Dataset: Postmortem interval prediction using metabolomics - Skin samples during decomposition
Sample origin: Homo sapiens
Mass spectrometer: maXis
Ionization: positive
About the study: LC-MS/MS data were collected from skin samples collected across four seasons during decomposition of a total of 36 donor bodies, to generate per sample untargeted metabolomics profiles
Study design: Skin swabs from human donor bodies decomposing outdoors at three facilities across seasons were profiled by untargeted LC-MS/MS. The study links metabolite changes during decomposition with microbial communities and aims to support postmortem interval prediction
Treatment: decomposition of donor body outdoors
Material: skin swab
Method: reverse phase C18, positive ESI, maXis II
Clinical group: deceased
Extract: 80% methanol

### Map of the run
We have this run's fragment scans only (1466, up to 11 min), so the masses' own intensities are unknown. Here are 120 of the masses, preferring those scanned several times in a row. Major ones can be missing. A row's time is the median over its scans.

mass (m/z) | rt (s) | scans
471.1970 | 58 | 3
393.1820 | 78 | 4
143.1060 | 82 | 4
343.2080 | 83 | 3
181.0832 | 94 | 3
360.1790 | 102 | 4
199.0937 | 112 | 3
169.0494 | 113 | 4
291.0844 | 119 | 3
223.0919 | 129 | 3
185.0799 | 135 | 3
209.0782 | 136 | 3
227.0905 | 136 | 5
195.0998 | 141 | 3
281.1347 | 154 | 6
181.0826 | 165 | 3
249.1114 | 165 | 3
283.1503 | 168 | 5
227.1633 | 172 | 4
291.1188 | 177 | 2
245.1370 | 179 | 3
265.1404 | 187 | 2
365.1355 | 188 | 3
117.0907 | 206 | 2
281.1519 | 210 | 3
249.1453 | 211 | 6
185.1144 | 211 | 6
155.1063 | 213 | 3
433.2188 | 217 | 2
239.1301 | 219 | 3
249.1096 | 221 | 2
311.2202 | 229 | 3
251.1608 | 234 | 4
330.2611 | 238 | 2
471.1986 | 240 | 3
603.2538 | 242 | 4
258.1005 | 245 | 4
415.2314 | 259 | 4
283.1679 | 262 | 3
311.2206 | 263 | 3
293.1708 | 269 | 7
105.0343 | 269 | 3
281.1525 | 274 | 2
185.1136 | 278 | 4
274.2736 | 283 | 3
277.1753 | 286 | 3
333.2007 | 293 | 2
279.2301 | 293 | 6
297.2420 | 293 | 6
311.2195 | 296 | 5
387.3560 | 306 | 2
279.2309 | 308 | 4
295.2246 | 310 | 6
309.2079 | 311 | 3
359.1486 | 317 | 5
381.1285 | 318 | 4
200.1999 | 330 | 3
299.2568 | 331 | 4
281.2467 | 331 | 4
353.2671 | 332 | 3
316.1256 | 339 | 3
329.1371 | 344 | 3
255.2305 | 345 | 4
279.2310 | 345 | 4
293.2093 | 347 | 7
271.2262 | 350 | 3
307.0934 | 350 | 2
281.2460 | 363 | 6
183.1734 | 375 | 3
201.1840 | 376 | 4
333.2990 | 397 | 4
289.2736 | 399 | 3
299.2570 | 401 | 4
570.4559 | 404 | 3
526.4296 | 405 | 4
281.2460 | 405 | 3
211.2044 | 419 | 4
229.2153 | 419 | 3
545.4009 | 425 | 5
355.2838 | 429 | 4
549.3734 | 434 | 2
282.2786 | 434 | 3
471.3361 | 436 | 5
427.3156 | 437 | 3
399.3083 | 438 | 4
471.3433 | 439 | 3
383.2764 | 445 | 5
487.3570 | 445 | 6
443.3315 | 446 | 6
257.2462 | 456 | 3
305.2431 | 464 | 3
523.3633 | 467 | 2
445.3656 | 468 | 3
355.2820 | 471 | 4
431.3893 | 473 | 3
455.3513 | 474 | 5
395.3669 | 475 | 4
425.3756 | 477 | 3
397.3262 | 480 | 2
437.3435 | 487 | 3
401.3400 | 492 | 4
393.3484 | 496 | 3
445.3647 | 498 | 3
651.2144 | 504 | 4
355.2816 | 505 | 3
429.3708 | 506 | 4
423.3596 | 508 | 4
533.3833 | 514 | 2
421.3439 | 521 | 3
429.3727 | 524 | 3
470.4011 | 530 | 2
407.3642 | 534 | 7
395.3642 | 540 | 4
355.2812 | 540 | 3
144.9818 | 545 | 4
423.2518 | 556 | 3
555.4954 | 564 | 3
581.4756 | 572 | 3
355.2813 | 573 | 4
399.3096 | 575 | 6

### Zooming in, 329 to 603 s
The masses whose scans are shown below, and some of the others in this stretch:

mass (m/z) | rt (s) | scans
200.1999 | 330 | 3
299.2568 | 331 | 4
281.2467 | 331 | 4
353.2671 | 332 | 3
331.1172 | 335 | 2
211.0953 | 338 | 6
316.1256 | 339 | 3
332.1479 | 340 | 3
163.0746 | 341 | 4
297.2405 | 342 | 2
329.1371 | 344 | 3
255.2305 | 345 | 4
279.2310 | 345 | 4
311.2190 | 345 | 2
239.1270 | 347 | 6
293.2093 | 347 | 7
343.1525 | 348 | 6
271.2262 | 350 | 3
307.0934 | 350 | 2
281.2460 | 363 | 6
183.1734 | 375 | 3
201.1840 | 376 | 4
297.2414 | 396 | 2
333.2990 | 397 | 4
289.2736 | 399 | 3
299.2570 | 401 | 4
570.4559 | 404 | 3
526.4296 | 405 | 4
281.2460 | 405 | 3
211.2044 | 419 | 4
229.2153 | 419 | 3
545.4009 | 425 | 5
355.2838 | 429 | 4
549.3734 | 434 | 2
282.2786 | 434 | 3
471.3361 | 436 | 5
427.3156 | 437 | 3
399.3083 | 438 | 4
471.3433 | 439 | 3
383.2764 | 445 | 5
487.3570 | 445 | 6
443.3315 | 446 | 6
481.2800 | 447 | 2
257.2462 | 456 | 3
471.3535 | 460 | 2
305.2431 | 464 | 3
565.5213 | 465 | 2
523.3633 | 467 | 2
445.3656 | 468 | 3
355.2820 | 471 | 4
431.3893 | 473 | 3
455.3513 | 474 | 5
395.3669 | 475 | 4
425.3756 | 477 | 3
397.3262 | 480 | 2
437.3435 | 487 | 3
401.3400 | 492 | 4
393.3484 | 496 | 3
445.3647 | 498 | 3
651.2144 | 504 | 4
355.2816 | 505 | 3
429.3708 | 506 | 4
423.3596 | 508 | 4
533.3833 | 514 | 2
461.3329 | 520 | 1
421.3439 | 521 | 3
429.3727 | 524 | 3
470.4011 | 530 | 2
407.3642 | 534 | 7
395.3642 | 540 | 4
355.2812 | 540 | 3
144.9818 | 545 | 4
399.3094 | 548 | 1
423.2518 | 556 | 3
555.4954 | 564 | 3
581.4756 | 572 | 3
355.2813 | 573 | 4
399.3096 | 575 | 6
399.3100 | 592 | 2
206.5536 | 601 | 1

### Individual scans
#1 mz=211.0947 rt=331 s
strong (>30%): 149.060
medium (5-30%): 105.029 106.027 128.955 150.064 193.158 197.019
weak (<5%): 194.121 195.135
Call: [M+H]+ of C11H14O4, probably 2-(2-Hydroxyethoxy)ethyl benzoate, O=C(OCCOCCO)c1ccccc1. Confidence 0.76. Likely class: Benzene and substituted derivatives. This scan alone may not settle the call.
Ranked candidates for C11H14O4 [M+H]+:
- 2-(2-Hydroxyethoxy)ethyl benzoate, O=C(OCCOCCO)c1ccccc1: 0.76
- something else: 0.24

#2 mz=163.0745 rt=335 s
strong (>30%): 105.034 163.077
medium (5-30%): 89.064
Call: Ion formula C10H11O2+; adduct and structure open. Confidence 1.00.
Ranked candidates:
- Allyl benzoate, C=CCOC(=O)c1ccccc1 as [M+H]+: 0.25
- Benzoylacetone, CC(=O)CC(=O)c1ccccc1 as [M+H]+: 0.12
- 3-hydroxypropyl benzoate, O=C(OCCCO)c1ccccc1 as [M+H-H2O]+: 0.11
- cyclopropyl benzoate, O=C(OC1CC1)c1ccccc1 as [M+H]+: 0.03
- something else: 0.49

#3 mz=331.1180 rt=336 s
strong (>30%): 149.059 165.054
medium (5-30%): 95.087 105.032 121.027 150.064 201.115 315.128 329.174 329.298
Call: Likely formula C18H18O6 ([M+H]+, ion C18H19O6+). Confidence 0.92. Likely class: Benzene and substituted derivatives. This scan alone may not settle the call.
Ranked candidates for C18H18O6 [M+H]+:
- O=C(OCCOCCOC(=O)c1ccc(O)cc1)c1ccccc1 (in silico): 0.07
- O=C(OCCOCCOC(=O)c1ccccc1O)c1ccccc1 (in silico): 0.04
- something else: 0.89

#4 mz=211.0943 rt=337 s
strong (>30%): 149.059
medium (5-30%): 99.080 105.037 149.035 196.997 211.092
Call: Fragments: 149.059 C9H9O2+, 99.080 C6H11O+. [M+H]+ of C11H14O4, probably 2-(2-Hydroxyethoxy)ethyl benzoate, O=C(OCCOCCO)c1ccccc1. Confidence 0.71.
Ranked candidates for C11H14O4 [M+H]+:
- 2-(2-Hydroxyethoxy)ethyl benzoate, O=C(OCCOCCO)c1ccccc1: 0.71
- something else: 0.29

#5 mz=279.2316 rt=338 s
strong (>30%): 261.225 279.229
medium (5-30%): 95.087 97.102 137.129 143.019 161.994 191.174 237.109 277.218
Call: Ion formula probably C18H31O2+.

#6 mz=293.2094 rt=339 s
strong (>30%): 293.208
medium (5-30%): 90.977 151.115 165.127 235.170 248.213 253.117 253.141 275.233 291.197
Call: No formula scored well. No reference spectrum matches.

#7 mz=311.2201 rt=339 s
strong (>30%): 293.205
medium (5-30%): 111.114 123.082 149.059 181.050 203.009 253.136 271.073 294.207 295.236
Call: Ion formula C18H31O4+; adduct and structure open. This scan alone may not settle the call.

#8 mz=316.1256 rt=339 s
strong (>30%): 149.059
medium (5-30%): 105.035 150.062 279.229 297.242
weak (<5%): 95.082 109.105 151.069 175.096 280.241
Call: Tentatively Diethylene glycol dibenzoate, O=C(OCCOCCOC(=O)c1ccccc1)c1ccccc1 (C18H18O5, [M+H]+). The selected precursor is its M+1 isotope peak. Confidence 0.65.

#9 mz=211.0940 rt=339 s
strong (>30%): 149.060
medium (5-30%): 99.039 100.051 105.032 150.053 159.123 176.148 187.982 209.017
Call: Fragment formulas: 149.060 C9H9O2+, 105.032 C7H5O+. Tentatively 2-(2-Hydroxyethoxy)ethyl benzoate, O=C(OCCOCCO)c1ccccc1 (C11H14O4, [M+H]+). Confidence 0.65.
Ranked candidates for C11H14O4 [M+H]+:
- 2-(2-Hydroxyethoxy)ethyl benzoate, O=C(OCCOCCO)c1ccccc1: 0.65
- something else: 0.35

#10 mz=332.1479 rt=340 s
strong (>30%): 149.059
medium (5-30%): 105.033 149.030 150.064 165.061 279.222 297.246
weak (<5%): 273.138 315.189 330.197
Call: Ion formula C18H22NO5+; adduct and structure open. This scan alone may not settle the call. Confidence 0.96.

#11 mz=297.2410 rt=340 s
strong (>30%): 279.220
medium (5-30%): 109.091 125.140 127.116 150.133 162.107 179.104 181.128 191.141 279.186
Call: Ion formula probably C18H33O3+. This scan alone may not settle the call. Much of the strong signal is not assigned to this ion.

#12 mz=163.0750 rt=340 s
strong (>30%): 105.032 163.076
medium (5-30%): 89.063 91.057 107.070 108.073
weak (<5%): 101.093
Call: Likely formula C10H10O2 ([M+H]+, ion C10H11O2+).

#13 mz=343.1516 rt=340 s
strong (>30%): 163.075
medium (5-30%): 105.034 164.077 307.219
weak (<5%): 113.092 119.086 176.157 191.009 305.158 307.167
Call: Tentatively Di(propylene glycol) dibenzoate, CC(COCC(C)OC(=O)c1ccccc1)OC(=O)c1ccccc1 (C20H22O5, [M+H]+). This scan alone may not settle the call. Confidence 0.56.
Ranked candidates for C20H22O5 [M+H]+:
- Di(propylene glycol) dibenzoate, CC(COCC(C)OC(=O)c1ccccc1)OC(=O)c1ccccc1: 0.56
- 2-(2-benzoyloxypropoxy)propyl benzoate, CC(COC(=O)c1ccccc1)OCC(C)OC(=O)c1ccccc1: 0.08
- 3-(3-benzoyloxypropoxy)propyl benzoate, O=C(OCCCOCCCOC(=O)c1ccccc1)c1ccccc1: 0.05
- something else: 0.31

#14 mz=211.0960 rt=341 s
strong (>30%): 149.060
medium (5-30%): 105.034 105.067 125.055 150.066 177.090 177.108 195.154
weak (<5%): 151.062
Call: [M+H]+ of C11H14O4, probably 2-(2-Hydroxyethoxy)ethyl benzoate, O=C(OCCOCCO)c1ccccc1. Confidence 0.74. Likely class: Benzene and substituted derivatives. This scan alone may not settle the call.
Ranked candidates for C11H14O4 [M+H]+:
- 2-(2-Hydroxyethoxy)ethyl benzoate, O=C(OCCOCCO)c1ccccc1: 0.74
- something else: 0.26

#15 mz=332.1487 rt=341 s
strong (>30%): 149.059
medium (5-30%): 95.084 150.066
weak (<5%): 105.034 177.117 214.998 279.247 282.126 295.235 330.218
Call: C18H18O5, seen as [M+NH4]+; assigned to Diethylene glycol dibenzoate, O=C(OCCOCCOC(=O)c1ccccc1)c1ccccc1. Confidence 0.91. Likely class: Benzene and substituted derivatives.
Ranked candidates for C18H18O5 [M+NH4]+:
- Diethylene glycol dibenzoate, O=C(OCCOCCOC(=O)c1ccccc1)c1ccccc1: 0.91
- something else: 0.09

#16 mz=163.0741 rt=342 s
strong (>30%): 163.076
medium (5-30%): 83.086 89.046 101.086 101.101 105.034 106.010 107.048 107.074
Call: Ion formula probably C10H11O2+. This scan alone may not settle the call.

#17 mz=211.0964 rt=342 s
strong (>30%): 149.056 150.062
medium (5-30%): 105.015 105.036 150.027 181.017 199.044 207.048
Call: Ion formula C11H15O4+; adduct and structure open. This scan alone may not settle the call. Much of the strong signal is not assigned to this ion.

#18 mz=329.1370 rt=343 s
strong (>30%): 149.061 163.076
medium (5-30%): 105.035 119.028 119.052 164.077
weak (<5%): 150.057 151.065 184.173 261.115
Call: Ion formula probably C19H21O5+. This scan alone may not settle the call. Confidence 0.82.

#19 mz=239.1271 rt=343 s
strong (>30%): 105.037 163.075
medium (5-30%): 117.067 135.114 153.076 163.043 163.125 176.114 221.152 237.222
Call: Ion formula C13H19O4+; adduct and structure open. This scan alone may not settle the call.

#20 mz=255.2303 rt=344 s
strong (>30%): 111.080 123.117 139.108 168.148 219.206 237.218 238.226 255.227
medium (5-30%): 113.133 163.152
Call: Small ions: 123.117 C9H15+, 113.133 C8H17+. No formula scored well. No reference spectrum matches.

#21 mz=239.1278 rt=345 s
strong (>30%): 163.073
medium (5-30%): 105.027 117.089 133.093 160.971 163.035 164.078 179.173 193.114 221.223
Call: Ion formula C13H19O4+; adduct and structure open. This scan alone may not settle the call. Much of the strong signal is not assigned to this ion.

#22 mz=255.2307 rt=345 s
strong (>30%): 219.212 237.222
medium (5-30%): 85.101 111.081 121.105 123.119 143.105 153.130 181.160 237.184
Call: Ion formula C16H31O2+; adduct and structure open. Confidence 1.00.

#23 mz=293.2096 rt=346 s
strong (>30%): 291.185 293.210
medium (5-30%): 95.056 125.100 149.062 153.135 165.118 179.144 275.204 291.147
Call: Ion formula probably C18H29O3+. This scan alone may not settle the call. Much of the strong signal is not assigned to this ion.

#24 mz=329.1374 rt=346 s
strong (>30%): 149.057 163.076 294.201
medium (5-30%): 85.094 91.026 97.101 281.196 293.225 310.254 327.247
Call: Ion formula probably C19H21O5+. This scan alone may not settle the call. Much of the strong signal is not assigned to this ion.

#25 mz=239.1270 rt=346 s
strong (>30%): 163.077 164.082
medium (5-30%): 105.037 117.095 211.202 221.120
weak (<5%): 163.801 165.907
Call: Likely formula C13H18O4 ([M+H]+, ion C13H19O4+). Confidence 0.93. Likely class: Benzene and substituted derivatives. This scan alone may not settle the call.
Ranked candidates for C13H18O4 [M+H]+:
- 1-(2-hydroxypropoxy)propan-2-yl benzoate, CC(O)COCC(C)OC(=O)c1ccccc1: 0.17
- 1-(1-hydroxypropan-2-yloxy)propan-2-yl benzoate, CC(CO)OCC(C)OC(=O)c1ccccc1: 0.08
- 2-(2-hydroxypropoxy)propyl benzoate, CC(O)COC(C)COC(=O)c1ccccc1: 0.08
- 3-(3-hydroxypropoxy)propyl benzoate, O=C(OCCCOCCCO)c1ccccc1: 0.05
- 2-(1-hydroxypropan-2-yloxy)propyl benzoate, CC(CO)OC(C)COC(=O)c1ccccc1: 0.04
- something else: 0.58

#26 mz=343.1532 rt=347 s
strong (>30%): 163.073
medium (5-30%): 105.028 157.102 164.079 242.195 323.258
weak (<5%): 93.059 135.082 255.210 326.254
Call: Ion formula C20H23O5+; adduct and structure open. This scan alone may not settle the call. Much of the strong signal is not assigned to this ion.

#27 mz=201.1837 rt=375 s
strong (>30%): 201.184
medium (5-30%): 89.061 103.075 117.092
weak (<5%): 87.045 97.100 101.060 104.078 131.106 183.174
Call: Fragment formulas: 183.174 C12H23O+, 117.092 C6H13O2+, 103.075 C5H11O2+, 101.060 C5H9O2+. Ion formula C12H25O2+; adduct and structure open. Confidence 1.00. Likely class: Fatty Acyls.

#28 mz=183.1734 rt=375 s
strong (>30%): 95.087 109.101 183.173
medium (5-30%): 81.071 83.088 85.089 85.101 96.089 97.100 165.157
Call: Assigned ions: 109.101 C8H13+, 97.100 C7H13+, 95.087 C7H11+. Likely formula C12H22O ([M+H]+, ion C12H23O+). Confidence 0.91.
Ranked candidates for C12H22O [M+H]+:
- Geosmin, CC1CCCC2(C)CCCCC12O: 0.38
- CC12CCCCCC1CC(O)CC2: 0.03
- something else: 0.59

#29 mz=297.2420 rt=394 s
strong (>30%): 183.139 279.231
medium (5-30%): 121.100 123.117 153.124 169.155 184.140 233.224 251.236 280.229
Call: Likely formula C18H32O3 ([M+H]+, ion C18H33O3+). Confidence 0.80.

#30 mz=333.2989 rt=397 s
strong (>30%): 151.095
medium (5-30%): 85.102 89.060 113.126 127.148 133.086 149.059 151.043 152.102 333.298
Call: Likely formula C19H40O4 ([M+H]+, ion C19H41O4+). Confidence 0.92. Likely class: Organooxygen compounds.
Ranked candidates for C19H40O4 [M+H]+:
- 2-[2-(2-tridecoxyethoxy)ethoxy]ethanol, CCCCCCCCCCCCCOCCOCCOCCO: 0.45
- 2-[2-(2-tridecan-5-yloxyethoxy)ethoxy]ethanol, CCCCCCCCC(CCCC)OCCOCCOCCO: 0.03
- 2-[2-(2-tridecan-6-yloxyethoxy)ethoxy]ethanol, CCCCCCCC(CCCCC)OCCOCCOCCO: 0.03
- 2-[2-[2-(2-pentyloctoxy)ethoxy]ethoxy]ethanol, CCCCCCC(CCCCC)COCCOCCOCCO: 0.03
- something else: 0.46

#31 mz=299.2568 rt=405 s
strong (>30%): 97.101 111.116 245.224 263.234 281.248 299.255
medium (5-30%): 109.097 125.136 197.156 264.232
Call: Fragment formulas: 281.248 C18H33O2+, 263.234 C18H31O+, 245.224 C18H29+, 197.156 C12H21O2+, 111.116 C8H15+, 97.101 C7H13+. Ion formula probably C18H35O3+. Confidence 0.80.

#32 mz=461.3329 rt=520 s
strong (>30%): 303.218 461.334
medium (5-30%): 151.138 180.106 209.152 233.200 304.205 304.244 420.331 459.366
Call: No formula scored well. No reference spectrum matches.

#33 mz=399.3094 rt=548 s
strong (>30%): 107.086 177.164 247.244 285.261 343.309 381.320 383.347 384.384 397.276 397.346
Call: Small ions: 107.086 C8H11+. No formula scored well. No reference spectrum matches.

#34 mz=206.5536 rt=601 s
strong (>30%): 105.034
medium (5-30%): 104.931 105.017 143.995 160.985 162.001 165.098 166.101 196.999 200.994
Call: No formula scored well. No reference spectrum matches.

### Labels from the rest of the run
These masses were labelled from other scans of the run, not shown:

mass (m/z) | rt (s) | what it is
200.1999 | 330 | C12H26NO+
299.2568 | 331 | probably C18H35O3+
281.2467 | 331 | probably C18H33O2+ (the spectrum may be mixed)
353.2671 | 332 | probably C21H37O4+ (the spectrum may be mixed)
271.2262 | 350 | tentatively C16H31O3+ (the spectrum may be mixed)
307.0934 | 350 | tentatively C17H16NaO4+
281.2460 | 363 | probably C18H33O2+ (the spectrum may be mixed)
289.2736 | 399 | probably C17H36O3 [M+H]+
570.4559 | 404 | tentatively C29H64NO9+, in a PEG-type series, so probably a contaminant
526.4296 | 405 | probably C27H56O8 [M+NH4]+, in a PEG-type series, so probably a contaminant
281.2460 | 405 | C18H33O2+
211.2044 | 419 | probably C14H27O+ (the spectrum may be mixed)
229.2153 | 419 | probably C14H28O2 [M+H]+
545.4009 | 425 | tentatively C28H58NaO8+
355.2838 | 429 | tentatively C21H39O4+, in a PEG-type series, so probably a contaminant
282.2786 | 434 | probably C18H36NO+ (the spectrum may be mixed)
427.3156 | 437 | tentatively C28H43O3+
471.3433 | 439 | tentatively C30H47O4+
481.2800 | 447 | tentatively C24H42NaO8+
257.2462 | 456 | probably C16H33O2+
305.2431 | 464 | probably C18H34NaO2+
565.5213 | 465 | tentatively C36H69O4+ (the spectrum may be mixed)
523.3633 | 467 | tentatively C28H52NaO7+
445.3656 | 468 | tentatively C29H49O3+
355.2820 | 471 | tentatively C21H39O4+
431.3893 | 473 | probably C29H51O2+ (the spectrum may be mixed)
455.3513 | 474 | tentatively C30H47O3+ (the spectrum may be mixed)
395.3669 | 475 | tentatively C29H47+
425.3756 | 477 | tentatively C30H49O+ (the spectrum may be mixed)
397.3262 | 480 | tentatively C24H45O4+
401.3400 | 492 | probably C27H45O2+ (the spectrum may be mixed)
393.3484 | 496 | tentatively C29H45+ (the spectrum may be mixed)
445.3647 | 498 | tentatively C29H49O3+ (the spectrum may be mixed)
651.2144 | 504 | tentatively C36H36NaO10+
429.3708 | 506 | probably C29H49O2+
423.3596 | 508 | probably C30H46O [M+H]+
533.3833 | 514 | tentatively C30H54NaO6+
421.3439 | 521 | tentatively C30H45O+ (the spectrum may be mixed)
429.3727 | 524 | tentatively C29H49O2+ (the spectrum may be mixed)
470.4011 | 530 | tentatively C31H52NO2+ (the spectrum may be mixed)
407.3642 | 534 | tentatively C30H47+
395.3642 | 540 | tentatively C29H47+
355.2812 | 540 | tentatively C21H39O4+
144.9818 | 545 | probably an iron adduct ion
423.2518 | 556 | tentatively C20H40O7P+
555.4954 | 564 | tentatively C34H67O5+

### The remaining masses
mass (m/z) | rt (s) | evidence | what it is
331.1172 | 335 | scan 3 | probably C18H18O6 [M+H]+
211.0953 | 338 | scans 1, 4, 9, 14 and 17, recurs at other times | likely 2-(2-Hydroxyethoxy)ethyl benzoate, C11H14O4 [M+H]+, usually a lab contaminant (perhaps background, or a peak's tail)
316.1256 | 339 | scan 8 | perhaps an isotope peak of C18H19O5+
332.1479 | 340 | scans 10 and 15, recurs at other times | Diethylene glycol dibenzoate, C18H18O5 [M+NH4]+, usually a lab contaminant (perhaps background, or a peak's tail)
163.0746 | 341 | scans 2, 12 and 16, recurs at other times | probably C10H10O2 [M+H]+ (perhaps background, or a peak's tail)
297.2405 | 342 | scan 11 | tentatively C18H33O3+ (the spectrum may be mixed)
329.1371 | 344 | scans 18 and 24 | tentatively C19H21O5+
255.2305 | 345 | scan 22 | C16H31O2+
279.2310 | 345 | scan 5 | tentatively C18H31O2+
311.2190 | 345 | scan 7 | probably C18H31O4+
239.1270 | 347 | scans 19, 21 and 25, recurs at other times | probably C13H18O4 [M+H]+ (perhaps background, or a peak's tail)
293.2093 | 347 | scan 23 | tentatively C18H29O3+ (the spectrum may be mixed)
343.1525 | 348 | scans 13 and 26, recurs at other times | tentatively Di(propylene glycol) dibenzoate, C20H22O5 [M+H]+, usually a lab contaminant (perhaps background, or a peak's tail)
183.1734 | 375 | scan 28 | probably C12H22O [M+H]+
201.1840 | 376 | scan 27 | C12H25O2+
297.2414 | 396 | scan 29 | probably C18H32O3 [M+H]+
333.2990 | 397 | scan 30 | probably C19H40O4 [M+H]+
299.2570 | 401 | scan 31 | tentatively C18H35O3+
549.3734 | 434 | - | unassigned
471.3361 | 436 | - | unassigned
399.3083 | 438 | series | probably a PEG-type polymer or detergent, one of a series with steps of C2H4O
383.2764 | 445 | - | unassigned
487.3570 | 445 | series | probably a PEG-type polymer or detergent, one of a series with steps of C2H4O
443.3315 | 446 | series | probably a PEG-type polymer or detergent, one of a series with steps of C2H4O
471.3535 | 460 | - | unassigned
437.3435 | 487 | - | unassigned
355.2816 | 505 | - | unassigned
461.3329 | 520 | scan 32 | unassigned
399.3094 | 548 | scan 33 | unassigned
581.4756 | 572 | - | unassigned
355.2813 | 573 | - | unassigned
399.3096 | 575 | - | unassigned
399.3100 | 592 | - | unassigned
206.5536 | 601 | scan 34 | unassigned